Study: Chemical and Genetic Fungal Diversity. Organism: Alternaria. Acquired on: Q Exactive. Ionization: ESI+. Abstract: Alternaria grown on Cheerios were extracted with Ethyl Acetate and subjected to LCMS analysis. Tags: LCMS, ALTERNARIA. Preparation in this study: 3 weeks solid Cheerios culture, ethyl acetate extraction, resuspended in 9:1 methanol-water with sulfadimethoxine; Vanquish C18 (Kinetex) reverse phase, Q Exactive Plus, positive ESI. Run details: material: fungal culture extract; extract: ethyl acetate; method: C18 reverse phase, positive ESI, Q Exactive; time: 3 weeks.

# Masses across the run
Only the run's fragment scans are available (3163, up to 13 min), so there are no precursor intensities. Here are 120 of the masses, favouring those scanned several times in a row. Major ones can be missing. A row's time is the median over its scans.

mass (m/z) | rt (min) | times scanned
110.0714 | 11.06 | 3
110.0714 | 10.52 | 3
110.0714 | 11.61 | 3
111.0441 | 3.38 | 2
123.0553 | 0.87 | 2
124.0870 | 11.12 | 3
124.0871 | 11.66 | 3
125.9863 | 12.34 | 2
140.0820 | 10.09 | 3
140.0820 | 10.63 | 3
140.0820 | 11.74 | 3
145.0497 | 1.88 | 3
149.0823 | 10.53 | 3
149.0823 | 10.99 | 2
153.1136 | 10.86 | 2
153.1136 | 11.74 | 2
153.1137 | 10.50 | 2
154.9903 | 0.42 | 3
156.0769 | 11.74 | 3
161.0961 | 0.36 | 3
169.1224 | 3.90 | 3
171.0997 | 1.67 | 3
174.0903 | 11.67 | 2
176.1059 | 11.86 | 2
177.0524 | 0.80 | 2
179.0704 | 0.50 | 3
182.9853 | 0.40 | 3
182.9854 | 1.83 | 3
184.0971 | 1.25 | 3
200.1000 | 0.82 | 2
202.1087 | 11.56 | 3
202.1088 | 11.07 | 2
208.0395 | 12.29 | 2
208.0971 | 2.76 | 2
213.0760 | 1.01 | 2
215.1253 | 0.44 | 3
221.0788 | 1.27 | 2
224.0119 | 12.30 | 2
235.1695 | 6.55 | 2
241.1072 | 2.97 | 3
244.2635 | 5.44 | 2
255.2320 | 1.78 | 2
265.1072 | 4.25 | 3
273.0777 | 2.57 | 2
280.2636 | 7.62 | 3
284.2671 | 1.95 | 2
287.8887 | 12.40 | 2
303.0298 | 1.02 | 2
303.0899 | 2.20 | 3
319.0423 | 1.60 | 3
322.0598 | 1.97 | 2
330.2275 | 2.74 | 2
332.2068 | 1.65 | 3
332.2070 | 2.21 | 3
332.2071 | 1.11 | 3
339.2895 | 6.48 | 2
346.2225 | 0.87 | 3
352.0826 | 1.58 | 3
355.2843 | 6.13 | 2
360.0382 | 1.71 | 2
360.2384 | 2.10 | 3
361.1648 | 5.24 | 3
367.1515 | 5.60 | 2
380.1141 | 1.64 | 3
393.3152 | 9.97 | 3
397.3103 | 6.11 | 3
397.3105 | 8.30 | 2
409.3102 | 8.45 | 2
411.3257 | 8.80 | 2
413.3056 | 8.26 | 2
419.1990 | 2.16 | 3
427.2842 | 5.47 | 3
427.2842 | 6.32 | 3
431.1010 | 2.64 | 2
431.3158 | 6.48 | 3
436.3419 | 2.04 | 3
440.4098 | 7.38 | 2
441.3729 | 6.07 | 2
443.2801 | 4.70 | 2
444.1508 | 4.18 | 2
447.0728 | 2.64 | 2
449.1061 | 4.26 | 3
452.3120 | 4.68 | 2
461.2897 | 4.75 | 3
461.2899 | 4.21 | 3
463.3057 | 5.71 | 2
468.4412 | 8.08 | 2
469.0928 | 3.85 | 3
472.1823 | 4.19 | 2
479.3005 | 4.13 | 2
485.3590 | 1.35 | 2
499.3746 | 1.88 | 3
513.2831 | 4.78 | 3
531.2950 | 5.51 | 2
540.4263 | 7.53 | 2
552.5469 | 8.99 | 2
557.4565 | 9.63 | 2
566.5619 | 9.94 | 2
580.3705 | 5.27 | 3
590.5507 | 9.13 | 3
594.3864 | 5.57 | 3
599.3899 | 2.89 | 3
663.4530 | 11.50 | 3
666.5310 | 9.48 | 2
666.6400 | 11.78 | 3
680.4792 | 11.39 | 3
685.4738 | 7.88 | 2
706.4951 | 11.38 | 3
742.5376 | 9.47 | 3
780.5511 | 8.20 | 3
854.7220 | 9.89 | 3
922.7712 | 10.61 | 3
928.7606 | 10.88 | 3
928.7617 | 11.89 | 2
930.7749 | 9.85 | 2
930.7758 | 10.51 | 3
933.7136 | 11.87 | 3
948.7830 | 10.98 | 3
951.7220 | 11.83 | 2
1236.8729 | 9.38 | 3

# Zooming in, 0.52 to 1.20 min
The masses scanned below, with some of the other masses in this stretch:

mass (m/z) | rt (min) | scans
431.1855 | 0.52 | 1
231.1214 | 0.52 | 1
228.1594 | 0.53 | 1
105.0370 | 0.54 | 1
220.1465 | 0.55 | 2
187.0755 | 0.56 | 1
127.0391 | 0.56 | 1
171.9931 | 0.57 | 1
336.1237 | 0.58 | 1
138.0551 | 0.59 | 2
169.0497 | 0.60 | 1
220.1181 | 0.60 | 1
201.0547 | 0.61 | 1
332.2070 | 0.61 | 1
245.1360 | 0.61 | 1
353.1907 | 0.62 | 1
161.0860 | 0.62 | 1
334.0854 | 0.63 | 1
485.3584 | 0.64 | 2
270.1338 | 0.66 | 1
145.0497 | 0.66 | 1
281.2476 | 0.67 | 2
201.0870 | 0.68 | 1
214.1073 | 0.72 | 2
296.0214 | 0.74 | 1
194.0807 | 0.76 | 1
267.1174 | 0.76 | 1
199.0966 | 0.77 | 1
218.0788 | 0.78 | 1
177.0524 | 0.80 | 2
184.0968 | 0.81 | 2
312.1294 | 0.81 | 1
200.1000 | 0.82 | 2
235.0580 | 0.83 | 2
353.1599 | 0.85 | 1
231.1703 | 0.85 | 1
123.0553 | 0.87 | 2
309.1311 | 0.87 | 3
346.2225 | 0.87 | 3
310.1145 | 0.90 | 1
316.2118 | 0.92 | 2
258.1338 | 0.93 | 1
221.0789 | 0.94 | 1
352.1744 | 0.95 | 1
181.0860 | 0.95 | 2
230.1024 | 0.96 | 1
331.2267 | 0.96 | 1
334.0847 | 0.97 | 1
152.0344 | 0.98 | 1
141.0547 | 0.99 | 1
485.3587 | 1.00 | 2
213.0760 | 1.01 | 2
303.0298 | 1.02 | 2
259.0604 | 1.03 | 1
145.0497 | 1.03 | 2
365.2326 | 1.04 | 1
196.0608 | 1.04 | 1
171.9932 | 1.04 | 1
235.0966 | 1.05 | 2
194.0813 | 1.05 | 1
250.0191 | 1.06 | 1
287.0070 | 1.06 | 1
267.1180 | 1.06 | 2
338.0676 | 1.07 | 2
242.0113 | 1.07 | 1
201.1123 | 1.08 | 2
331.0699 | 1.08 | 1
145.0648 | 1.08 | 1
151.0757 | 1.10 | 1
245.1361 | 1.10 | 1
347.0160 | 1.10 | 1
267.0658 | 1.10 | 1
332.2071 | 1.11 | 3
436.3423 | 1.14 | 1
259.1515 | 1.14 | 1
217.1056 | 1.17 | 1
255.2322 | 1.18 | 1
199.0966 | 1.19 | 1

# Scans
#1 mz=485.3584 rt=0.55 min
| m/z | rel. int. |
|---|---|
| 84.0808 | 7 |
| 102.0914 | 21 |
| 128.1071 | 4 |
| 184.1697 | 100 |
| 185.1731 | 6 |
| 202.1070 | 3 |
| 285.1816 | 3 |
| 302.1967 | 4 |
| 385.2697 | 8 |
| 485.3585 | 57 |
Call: Tentative composition C26H49N2O6+.
Assigned peaks: 84.0808 C5H10N+ | 102.0914 C5H12NO+ | 184.1697 C11H22NO+ | 385.2697 C20H37N2O5+ | 485.3585 C26H49N2O6+ precursor
Possible structures for C26H48N2O6 [M+H]+ (probability): 0.16 CC1(C)CC(O)CC(C)(C)N1CCOC(=O)CCC(=O)OCCN1C(C)(C)CC(O)CC1(C)C (in silico) | 0.84 other

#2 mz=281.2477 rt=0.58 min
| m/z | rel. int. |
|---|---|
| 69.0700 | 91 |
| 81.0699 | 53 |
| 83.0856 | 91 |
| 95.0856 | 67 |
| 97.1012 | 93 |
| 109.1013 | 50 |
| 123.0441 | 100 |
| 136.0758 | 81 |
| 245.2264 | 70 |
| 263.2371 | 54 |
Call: Ion formula C18H33O2+; adduct and structure open. Class: Fatty Acyls.
Assigned peaks: 69.0700 C5H9+ | 81.0699 C6H9+ | 83.0856 C6H11+ | 95.0856 C7H11+ | 97.1012 C7H13+ | 109.1013 C8H13+ | 245.2264 C18H29+ | 263.2371 C18H31O+

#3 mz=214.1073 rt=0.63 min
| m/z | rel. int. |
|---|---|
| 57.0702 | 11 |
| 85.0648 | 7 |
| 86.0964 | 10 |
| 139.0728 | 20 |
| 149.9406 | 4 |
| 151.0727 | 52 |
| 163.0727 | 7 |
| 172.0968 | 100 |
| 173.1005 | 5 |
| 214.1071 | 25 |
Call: Likely formula C10H15NO4 ([M+H]+, ion C10H16NO4+).
Assigned peaks: 57.0702 C4H9+ | 85.0648 C5H9O+ | 86.0964 C5H12N+ | 172.0968 C8H14NO3+ | 214.1071 C10H16NO4+ precursor

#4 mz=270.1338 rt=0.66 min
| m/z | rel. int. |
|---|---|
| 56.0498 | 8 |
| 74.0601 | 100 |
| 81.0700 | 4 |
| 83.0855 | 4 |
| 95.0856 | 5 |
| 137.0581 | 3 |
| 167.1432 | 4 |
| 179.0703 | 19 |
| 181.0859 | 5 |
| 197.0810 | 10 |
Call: Likely formula C13H19NO5 ([M+H]+, ion C13H20NO5+).
Assigned peaks: 56.0498 C3H6N+ | 74.0601 C3H8NO+ | 83.0855 C6H11+ | 95.0856 C7H11+ | 179.0703 C10H11O3+ | 181.0859 C10H13O3+ | 197.0810 C10H13O4+

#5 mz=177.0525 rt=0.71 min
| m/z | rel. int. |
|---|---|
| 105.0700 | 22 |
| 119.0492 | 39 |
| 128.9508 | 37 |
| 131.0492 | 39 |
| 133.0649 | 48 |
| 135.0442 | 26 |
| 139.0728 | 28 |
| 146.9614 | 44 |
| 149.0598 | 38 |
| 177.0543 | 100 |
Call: Likely formula C10H8O3 ([M+H]+, ion C10H9O3+).

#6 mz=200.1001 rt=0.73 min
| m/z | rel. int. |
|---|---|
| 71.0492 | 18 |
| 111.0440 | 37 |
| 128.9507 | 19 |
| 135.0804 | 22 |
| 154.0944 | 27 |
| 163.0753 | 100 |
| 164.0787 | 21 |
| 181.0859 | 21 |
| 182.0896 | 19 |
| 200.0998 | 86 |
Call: Likely formula C10H14O4 ([M+H]+, ion C10H15O4+). The selected precursor is its M+1 isotope peak.

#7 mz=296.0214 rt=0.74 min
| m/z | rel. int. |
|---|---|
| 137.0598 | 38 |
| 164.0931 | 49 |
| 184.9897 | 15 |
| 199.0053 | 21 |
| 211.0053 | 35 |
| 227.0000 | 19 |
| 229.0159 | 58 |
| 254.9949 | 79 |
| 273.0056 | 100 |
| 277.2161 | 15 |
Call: Probably not a sample metabolite as such: iron adduct ion, FeC11H14NO5+.

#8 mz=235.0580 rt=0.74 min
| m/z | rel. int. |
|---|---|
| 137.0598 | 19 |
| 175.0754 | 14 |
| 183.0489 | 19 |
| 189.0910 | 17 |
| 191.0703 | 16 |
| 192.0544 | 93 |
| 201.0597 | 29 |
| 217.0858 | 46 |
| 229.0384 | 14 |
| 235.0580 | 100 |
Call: Tentative composition C10H12NaO5+. This ion alone may not settle the call. Some main peaks are unassigned, so the spectrum may be mixed.

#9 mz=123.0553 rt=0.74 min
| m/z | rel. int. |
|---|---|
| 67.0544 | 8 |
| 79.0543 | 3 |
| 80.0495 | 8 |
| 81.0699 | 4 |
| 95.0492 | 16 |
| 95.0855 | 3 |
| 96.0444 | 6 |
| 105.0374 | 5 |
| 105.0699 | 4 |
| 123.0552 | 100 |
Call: Ion formula C6H7N2O+; adduct and structure open.

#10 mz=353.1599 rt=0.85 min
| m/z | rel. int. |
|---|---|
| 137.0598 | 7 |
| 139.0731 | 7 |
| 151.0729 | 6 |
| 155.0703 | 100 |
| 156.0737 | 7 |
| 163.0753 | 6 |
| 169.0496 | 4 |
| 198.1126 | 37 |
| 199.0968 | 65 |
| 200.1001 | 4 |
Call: Tentative composition C18H25O7+.
Assigned peaks: 137.0598 C8H9O2+ | 155.0703 C8H11O3+ | 163.0753 C10H11O2+ | 199.0968 C10H15O4+

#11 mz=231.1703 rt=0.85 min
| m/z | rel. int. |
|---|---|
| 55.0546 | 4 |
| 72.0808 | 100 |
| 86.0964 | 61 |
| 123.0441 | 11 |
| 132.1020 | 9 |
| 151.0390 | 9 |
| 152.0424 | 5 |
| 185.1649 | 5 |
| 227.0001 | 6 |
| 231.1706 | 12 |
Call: Likely formula C11H22N2O3 ([M+H]+, ion C11H23N2O3+). Class: Carboxylic acids and derivatives.
Assigned peaks: 55.0546 C4H7+ | 72.0808 C4H10N+ | 86.0964 C5H12N+ | 123.0441 C7H7O2+ | 132.1020 C6H14NO2+ | 185.1649 C10H21N2O+ | 231.1706 C11H23N2O3+ precursor
Possible structures for C11H22N2O3 [M+H]+ (probability): 0.14 Valylleucine, CC(C)CC(NC(=O)C(N)C(C)C)C(=O)O | 0.06 ValylIsoleucine, CCC(C)C(NC(=O)C(N)C(C)C)C(=O)O | 0.80 other

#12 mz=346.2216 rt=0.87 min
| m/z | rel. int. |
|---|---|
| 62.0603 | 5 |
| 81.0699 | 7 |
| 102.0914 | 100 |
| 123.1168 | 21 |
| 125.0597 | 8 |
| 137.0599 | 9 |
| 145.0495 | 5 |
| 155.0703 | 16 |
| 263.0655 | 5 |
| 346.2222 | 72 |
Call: Likely formula C17H31NO6 ([M+H]+, ion C17H32NO6+). This scan alone may not settle the call.
Assigned peaks: 62.0603 C2H8NO+ | 81.0699 C6H9+ | 102.0914 C5H12NO+ | 123.1168 C9H15+ | 125.0597 C7H9O2+ | 137.0599 C8H9O2+ | 145.0495 C6H9O4+ | 155.0703 C8H11O3+ | 346.2222 C17H32NO6+ precursor
Possible structures for C17H31NO6 [M+H]+ (probability): 0.12 CC1(C)CC(O)CC(C)(C)N1CCOC(=O)CCC(=O)OCCO (in silico) | 0.04 COC(=O)CC(OCCN1C(C)(C)CC(O)CC1(C)C)C(=O)OC | 0.84 other

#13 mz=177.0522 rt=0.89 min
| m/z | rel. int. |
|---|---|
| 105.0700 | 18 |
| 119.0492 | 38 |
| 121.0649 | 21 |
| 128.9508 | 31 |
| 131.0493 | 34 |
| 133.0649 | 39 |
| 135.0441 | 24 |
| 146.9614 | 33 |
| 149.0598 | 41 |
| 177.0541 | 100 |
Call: Likely formula C10H8O3 ([M+H]+, ion C10H9O3+).
Assigned peaks: 105.0700 C8H9+ | 119.0492 C8H7O+ | 121.0649 C8H9O+ | 131.0493 C9H7O+ | 133.0649 C9H9O+ | 135.0441 C8H7O2+ | 149.0598 C9H9O2+ | 177.0541 C10H9O3+ precursor

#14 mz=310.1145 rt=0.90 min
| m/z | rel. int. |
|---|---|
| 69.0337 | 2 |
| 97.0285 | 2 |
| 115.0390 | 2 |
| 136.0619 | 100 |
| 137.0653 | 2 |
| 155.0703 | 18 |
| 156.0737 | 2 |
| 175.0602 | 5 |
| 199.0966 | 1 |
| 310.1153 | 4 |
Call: Likely formula C12H15N5O5 ([M+H]+, ion C12H16N5O5+). Class: Purine nucleosides.
Assigned peaks: 136.0619 C5H6N5+ | 155.0703 C8H11O3+ | 175.0602 C7H11O5+ | 310.1153 C12H16N5O5+ precursor
Possible structures for C12H15N5O5 [M+H]+ (probability): 0.24 CC(=O)OCC1OC(n2cnc3c(N)ncnc32)C(O)C1O | 0.08 CC(=O)OC1C(O)C(CO)OC1n1cnc2c(N)ncnc21 | 0.06 CC(=O)OC1C(CO)OC(n2cnc3c(N)ncnc32)C1O | 0.62 other

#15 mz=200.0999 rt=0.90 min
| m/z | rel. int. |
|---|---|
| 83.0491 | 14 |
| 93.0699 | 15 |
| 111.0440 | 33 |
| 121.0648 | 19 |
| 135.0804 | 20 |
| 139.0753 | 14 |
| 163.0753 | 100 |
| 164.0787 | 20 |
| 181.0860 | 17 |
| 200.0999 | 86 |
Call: Likely formula C10H14O4 ([M+H]+, ion C10H15O4+). The selected precursor is its M+1 isotope peak.

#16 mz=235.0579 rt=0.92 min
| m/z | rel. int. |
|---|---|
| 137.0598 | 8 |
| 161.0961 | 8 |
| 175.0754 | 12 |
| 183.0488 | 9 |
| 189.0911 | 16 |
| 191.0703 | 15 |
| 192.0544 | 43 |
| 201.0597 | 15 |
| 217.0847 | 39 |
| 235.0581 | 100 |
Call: Tentative composition C10H12NaO5+. This ion alone may not settle the call.

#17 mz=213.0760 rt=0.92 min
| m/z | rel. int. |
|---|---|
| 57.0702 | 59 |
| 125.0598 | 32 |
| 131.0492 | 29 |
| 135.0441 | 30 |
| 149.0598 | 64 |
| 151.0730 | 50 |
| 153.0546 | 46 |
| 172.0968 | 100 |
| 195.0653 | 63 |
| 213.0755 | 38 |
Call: Likely formula C10H12O5 ([M+H]+, ion C10H13O5+).
Assigned peaks: 57.0702 C4H9+ | 125.0598 C7H9O2+ | 131.0492 C9H7O+ | 135.0441 C8H7O2+ | 149.0598 C9H9O2+ | 153.0546 C8H9O3+ | 195.0653 C10H11O4+ | 213.0755 C10H13O5+ precursor

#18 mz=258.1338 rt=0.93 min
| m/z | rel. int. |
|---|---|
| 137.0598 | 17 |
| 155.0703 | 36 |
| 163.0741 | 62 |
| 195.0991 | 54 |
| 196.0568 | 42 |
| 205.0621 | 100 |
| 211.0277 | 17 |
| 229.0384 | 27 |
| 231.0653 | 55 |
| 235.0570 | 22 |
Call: Ion formula C12H20NO5+; adduct and structure open. This scan alone may not settle the call. Some main peaks are unassigned, so the spectrum may be mixed.

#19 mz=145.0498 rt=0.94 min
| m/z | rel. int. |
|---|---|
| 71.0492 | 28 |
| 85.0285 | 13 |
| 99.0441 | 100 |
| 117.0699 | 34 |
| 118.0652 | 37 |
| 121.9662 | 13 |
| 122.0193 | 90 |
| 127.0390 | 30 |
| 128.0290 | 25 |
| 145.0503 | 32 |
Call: Ion formula C6H9O4+; adduct and structure open.

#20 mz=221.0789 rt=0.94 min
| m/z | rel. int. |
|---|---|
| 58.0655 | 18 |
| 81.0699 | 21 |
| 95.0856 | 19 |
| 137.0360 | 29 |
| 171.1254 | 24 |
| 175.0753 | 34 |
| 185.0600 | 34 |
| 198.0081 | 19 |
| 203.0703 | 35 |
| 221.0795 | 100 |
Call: Tentative composition C10H14NaO4+. This scan alone may not settle the call.

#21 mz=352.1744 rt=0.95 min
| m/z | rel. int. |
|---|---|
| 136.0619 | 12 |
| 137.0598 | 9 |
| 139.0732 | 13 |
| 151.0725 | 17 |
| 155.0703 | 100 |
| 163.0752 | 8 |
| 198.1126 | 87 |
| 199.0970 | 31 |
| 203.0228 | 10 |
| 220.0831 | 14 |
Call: Tentative composition C18H26NO6+.
Assigned peaks: 137.0598 C8H9O2+ | 155.0703 C8H11O3+ | 163.0752 C10H11O2+ | 198.1126 C10H16NO3+ | 199.0970 C10H15O4+

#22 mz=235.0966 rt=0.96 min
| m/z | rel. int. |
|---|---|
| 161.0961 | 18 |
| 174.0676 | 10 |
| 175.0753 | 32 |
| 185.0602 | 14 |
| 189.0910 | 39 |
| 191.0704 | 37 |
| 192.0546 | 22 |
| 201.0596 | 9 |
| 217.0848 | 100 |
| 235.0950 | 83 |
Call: Losses from the precursor: CH2O2 to 189.0910, C2H4O2 to 175.0753, C2H2O3 to 161.0961.

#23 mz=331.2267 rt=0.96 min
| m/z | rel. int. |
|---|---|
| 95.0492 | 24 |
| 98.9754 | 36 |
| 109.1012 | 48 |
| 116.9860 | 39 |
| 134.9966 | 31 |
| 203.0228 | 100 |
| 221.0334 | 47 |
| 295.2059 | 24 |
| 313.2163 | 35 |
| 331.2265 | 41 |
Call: Tentative composition C21H31O3+.
Assigned peaks: 95.0492 C6H7O+ | 109.1012 C8H13+ | 295.2059 C21H27O+ | 313.2163 C21H29O2+ | 331.2265 C21H31O3+ precursor
Possible structures for C21H30O3 [M+H]+ (probability): 0.07 CC(C)=CCCC(C)=C(O)CCC(C)=CCc1cc(O)ccc1O | 0.04 CC(C)=CC=CC1(C)CCCC(C)C1(O)Cc1cc(O)ccc1O | 0.04 Turricolol E, CC(C)=CCCC(=CCCC(C)=CCc1cc(O)ccc1O)CO | 0.85 other

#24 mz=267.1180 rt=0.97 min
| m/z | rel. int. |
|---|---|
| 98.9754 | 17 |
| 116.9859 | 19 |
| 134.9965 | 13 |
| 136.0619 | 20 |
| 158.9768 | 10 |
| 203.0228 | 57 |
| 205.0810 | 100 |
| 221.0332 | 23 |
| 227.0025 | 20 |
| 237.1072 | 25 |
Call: Tentative composition C8H16N6NaO3+. This scan alone may not settle the call.

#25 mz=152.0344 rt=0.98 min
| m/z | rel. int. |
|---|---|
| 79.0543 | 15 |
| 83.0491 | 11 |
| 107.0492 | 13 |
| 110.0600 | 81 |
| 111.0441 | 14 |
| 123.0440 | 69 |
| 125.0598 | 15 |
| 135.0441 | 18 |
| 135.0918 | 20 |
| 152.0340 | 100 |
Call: Not annotated.

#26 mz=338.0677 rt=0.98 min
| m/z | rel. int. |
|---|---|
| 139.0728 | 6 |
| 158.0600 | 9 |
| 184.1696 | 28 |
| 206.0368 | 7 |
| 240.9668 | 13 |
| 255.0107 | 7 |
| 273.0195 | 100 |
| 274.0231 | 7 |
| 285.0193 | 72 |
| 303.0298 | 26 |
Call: Likely formula C12H14Cl2N2O4 ([M+NH4]+, ion C12H18Cl2N3O4+). Class: Benzene and substituted derivatives.
Assigned peaks: 158.0600 C10H8NO+ | 206.0368 C11H9ClNO+ | 273.0195 C11H11Cl2N2O2+ | 285.0193 C12H11Cl2N2O2+ | 303.0298 C12H13Cl2N2O3+
Possible structures for C12H14Cl2N2O4 [M+NH4]+ (probability): 0.18 NC(=O)c1ccc(C(O)C(CO)NC(=O)C(Cl)Cl)cc1 | 0.12 O=CNc1ccc(C(O)C(CO)NC(=O)C(Cl)Cl)cc1 (in silico) | 0.70 other

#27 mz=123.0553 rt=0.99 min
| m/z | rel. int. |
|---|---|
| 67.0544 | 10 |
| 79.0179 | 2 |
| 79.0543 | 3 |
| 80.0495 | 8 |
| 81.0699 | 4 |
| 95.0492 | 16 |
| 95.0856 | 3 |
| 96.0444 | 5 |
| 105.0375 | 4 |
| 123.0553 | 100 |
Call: Ion formula C6H7N2O+; adduct and structure open.

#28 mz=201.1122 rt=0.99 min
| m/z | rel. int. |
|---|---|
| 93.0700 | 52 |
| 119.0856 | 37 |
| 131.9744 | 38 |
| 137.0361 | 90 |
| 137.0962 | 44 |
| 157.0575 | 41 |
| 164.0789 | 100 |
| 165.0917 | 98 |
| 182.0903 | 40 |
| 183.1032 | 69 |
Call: Likely formula C10H16O4 ([M+H]+, ion C10H17O4+).

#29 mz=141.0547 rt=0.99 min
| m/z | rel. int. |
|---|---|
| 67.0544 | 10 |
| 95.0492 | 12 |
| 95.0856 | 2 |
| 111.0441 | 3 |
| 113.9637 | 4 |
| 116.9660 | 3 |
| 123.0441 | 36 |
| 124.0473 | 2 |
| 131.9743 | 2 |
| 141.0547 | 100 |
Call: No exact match. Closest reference: 2,5-dihydroxybenzoic acid, O=C(O)c1cc(O)ccc1O ([M+H]+ 155.0339), shifted by -13.9793 (+H2 -O). Ion C7H9O3+, neutral C7H8O3. Suggests a carbonyl reduced to CH2. The scaffold is a hypothesis.
Assigned peaks: 67.0544 C5H7+ | 95.0492 C6H7O+ | 111.0441 C6H7O2+ | 123.0441 C7H7O2+ | 141.0547 C7H9O3+ precursor

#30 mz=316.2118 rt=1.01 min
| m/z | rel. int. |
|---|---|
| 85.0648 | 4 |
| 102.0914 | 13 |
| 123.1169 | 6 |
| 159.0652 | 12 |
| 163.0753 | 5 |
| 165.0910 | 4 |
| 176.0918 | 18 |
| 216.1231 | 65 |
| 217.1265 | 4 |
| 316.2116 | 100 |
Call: [M+H]+ of C16H29NO5; best candidate, uncertain: COC(=O)CCC(=O)OCCN1C(C)(C)CC(O)CC1(C)C.
Assigned peaks: 85.0648 C5H9O+ | 102.0914 C5H12NO+ | 123.1169 C9H15+ | 159.0652 C7H11O4+ | 163.0753 C10H11O2+ | 165.0910 C10H13O2+ | 176.0918 C7H14NO4+ | 216.1231 C10H18NO4+ | 316.2116 C16H30NO5+ precursor
Possible structures for C16H29NO5 [M+H]+ (probability): 0.64 COC(=O)CCC(=O)OCCN1C(C)(C)CC(O)CC1(C)C | 0.06 C=C(CC(=O)OC)OOCCN1C(C)(C)CC(O)CC1(C)C | 0.03 COC(=O)CCC(=O)OCCN1C(C)(C)CCC(O)C1(C)C | 0.27 other

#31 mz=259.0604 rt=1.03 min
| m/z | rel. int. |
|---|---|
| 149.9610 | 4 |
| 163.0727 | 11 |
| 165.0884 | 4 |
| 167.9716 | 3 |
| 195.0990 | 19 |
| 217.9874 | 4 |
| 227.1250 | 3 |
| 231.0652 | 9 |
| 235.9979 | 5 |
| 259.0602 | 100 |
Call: Ion formula C14H11O5+; adduct and structure open. This scan alone may not settle the call.

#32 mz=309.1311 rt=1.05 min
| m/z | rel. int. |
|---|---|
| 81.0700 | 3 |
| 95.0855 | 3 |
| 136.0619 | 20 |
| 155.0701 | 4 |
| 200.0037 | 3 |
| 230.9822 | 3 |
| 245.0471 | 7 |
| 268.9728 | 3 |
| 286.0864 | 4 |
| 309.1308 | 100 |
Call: Tentative composition C14H22NaO6+. This ion alone may not settle the call.

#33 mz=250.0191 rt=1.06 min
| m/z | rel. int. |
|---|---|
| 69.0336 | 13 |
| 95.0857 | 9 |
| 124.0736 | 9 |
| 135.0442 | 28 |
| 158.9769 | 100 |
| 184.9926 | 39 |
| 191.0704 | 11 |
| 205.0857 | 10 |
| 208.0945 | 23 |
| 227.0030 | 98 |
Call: Unknown.

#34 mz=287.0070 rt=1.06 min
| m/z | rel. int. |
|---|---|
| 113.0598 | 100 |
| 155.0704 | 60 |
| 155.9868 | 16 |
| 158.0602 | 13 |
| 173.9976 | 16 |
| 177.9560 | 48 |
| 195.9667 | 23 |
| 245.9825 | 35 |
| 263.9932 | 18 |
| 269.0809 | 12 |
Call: Unknown.

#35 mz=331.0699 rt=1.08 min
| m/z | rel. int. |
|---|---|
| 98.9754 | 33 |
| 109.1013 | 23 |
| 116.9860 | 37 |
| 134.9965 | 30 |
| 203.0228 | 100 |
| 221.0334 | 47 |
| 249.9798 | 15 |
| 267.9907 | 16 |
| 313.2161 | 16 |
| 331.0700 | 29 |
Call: Fragments with one fitting formula: 109.1013 C8H13+.

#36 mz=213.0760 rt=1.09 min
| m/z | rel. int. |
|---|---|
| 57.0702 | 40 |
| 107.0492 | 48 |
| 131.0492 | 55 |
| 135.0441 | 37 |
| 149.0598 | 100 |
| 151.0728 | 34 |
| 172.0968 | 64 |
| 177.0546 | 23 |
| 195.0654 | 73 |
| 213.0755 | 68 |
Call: Likely formula C10H12O5 ([M+H]+, ion C10H13O5+).
Assigned peaks: 57.0702 C4H9+ | 107.0492 C7H7O+ | 131.0492 C9H7O+ | 135.0441 C8H7O2+ | 149.0598 C9H9O2+ | 177.0546 C10H9O3+ | 195.0654 C10H11O4+ | 213.0755 C10H13O5+ precursor

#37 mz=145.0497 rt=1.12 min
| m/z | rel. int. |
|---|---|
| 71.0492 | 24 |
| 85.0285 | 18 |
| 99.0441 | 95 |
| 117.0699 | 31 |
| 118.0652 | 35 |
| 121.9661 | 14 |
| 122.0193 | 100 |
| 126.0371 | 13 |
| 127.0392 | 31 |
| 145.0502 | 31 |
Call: Ion formula C6H9O4+; adduct and structure open.

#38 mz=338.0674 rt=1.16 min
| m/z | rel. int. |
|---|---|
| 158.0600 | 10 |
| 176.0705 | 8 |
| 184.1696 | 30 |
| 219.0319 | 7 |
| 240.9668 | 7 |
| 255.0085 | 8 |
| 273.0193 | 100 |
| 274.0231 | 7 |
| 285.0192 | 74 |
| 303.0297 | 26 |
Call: Likely formula C12H14Cl2N2O4 ([M+NH4]+, ion C12H18Cl2N3O4+). Class: Benzene and substituted derivatives.
Assigned peaks: 158.0600 C10H8NO+ | 176.0705 C10H10NO2+ | 219.0319 C11H8ClN2O+ | 255.0085 C11H9Cl2N2O+ | 273.0193 C11H11Cl2N2O2+ | 285.0192 C12H11Cl2N2O2+ | 303.0297 C12H13Cl2N2O3+
Possible structures for C12H14Cl2N2O4 [M+NH4]+ (probability): 0.18 NC(=O)c1ccc(C(O)C(CO)NC(=O)C(Cl)Cl)cc1 | 0.12 O=CNc1ccc(C(O)C(CO)NC(=O)C(Cl)Cl)cc1 (in silico) | 0.70 other

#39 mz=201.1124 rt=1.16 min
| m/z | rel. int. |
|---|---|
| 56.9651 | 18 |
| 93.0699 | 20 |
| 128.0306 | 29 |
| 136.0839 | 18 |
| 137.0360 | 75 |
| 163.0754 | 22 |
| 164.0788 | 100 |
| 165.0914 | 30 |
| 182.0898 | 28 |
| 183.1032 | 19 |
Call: Tentative composition C10H17O4+.

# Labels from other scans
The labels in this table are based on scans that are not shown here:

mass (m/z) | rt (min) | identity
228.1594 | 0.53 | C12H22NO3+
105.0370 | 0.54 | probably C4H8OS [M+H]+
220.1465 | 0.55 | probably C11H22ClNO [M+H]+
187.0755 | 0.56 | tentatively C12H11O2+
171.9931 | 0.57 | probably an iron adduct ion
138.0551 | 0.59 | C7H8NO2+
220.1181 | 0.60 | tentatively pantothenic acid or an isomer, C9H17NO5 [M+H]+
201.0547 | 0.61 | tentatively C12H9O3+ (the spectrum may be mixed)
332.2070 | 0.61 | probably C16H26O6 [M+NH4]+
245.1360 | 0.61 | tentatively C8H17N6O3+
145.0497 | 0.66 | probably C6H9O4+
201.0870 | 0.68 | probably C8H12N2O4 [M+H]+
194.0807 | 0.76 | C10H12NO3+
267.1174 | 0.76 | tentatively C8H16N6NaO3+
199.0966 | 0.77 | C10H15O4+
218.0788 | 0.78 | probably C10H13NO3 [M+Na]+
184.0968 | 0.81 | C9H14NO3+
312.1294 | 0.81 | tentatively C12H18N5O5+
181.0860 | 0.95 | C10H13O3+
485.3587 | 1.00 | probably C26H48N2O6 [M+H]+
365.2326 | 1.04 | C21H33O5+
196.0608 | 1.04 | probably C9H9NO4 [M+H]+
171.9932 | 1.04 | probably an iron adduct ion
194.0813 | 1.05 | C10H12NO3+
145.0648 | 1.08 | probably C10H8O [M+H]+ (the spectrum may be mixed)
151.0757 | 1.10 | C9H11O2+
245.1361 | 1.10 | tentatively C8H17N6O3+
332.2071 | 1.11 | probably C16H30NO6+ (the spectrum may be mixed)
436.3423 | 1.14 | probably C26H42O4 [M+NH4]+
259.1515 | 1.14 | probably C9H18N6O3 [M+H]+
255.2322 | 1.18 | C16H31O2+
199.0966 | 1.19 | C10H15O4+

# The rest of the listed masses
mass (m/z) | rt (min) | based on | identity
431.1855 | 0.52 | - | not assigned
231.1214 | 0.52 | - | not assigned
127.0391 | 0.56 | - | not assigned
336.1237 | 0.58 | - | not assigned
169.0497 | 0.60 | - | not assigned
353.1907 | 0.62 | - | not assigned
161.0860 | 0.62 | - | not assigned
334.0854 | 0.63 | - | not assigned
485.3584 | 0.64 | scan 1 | tentatively C26H49N2O6+
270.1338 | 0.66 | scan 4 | probably C13H19NO5 [M+H]+
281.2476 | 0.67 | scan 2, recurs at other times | C18H33O2+ (perhaps background, or a peak's tail)
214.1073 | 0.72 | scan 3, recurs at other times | probably C10H15NO4 [M+H]+ (perhaps background, or a peak's tail)
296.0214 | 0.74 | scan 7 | probably an iron adduct ion
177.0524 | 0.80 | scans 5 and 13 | probably C10H8O3 [M+H]+
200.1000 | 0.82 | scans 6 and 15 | perhaps an isotope peak of C10H15O4+
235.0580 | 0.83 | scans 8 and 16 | tentatively C10H12NaO5+ (the spectrum may be mixed)
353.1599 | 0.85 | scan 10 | tentatively C18H25O7+
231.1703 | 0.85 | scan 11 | probably C11H22N2O3 [M+H]+
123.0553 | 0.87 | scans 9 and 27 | probably C6H7N2O+
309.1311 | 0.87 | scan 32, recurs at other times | tentatively C14H22NaO6+ (perhaps background, or a peak's tail)
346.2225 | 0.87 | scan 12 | probably C17H31NO6 [M+H]+
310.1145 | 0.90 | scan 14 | probably C12H15N5O5 [M+H]+
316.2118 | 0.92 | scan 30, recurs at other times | tentatively COC(=O)CCC(=O)OCCN1C(C)(C)CC(O)CC1(C)C, C16H29NO5 [M+H]+, usually a lab contaminant (perhaps background, or a peak's tail)
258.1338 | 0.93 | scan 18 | probably C12H20NO5+ (the spectrum may be mixed)
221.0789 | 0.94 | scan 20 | tentatively C10H14NaO4+
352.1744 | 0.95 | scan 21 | tentatively C18H26NO6+
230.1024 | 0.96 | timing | probably [M+NH4]+ of the molecule that gives 213.0760 (C10H12O5)
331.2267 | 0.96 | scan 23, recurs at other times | tentatively C21H31O3+ (perhaps background, or a peak's tail)
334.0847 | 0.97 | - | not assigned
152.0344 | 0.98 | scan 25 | not assigned
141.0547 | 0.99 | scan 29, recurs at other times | probably C7H8O3 [M+H]+ (perhaps background, or a peak's tail)
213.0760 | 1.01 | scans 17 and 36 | probably C10H12O5 [M+H]+
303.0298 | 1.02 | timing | probably [M+H-H2O]+ of the molecule that gives 338.0676 (C12H14Cl2N2O4)
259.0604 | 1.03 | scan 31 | probably C14H11O5+
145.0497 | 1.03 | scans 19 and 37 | probably C6H9O4+
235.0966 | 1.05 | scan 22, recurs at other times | not assigned (perhaps background, or a peak's tail)
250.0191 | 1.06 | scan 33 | not assigned
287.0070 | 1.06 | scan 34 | not assigned
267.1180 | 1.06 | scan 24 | tentatively C8H16N6NaO3+
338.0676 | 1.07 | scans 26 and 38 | probably C12H14Cl2N2O4 [M+NH4]+
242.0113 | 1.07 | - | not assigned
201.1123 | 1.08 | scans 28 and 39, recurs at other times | probably C10H16O4 [M+H]+ (perhaps background, or a peak's tail)
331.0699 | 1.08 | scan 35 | not assigned
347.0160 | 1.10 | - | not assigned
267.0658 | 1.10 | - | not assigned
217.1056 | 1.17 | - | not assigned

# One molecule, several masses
- At 1.01 min, 2 masses probably come from one molecule, C10H12O5: 213.0760 [M+H]+ and 230.1024 [M+NH4]+.
- At 1.07 min, 2 masses probably come from one molecule, C12H14Cl2N2O4: 338.0676 [M+NH4]+ and 303.0298 [M+H-H2O]+.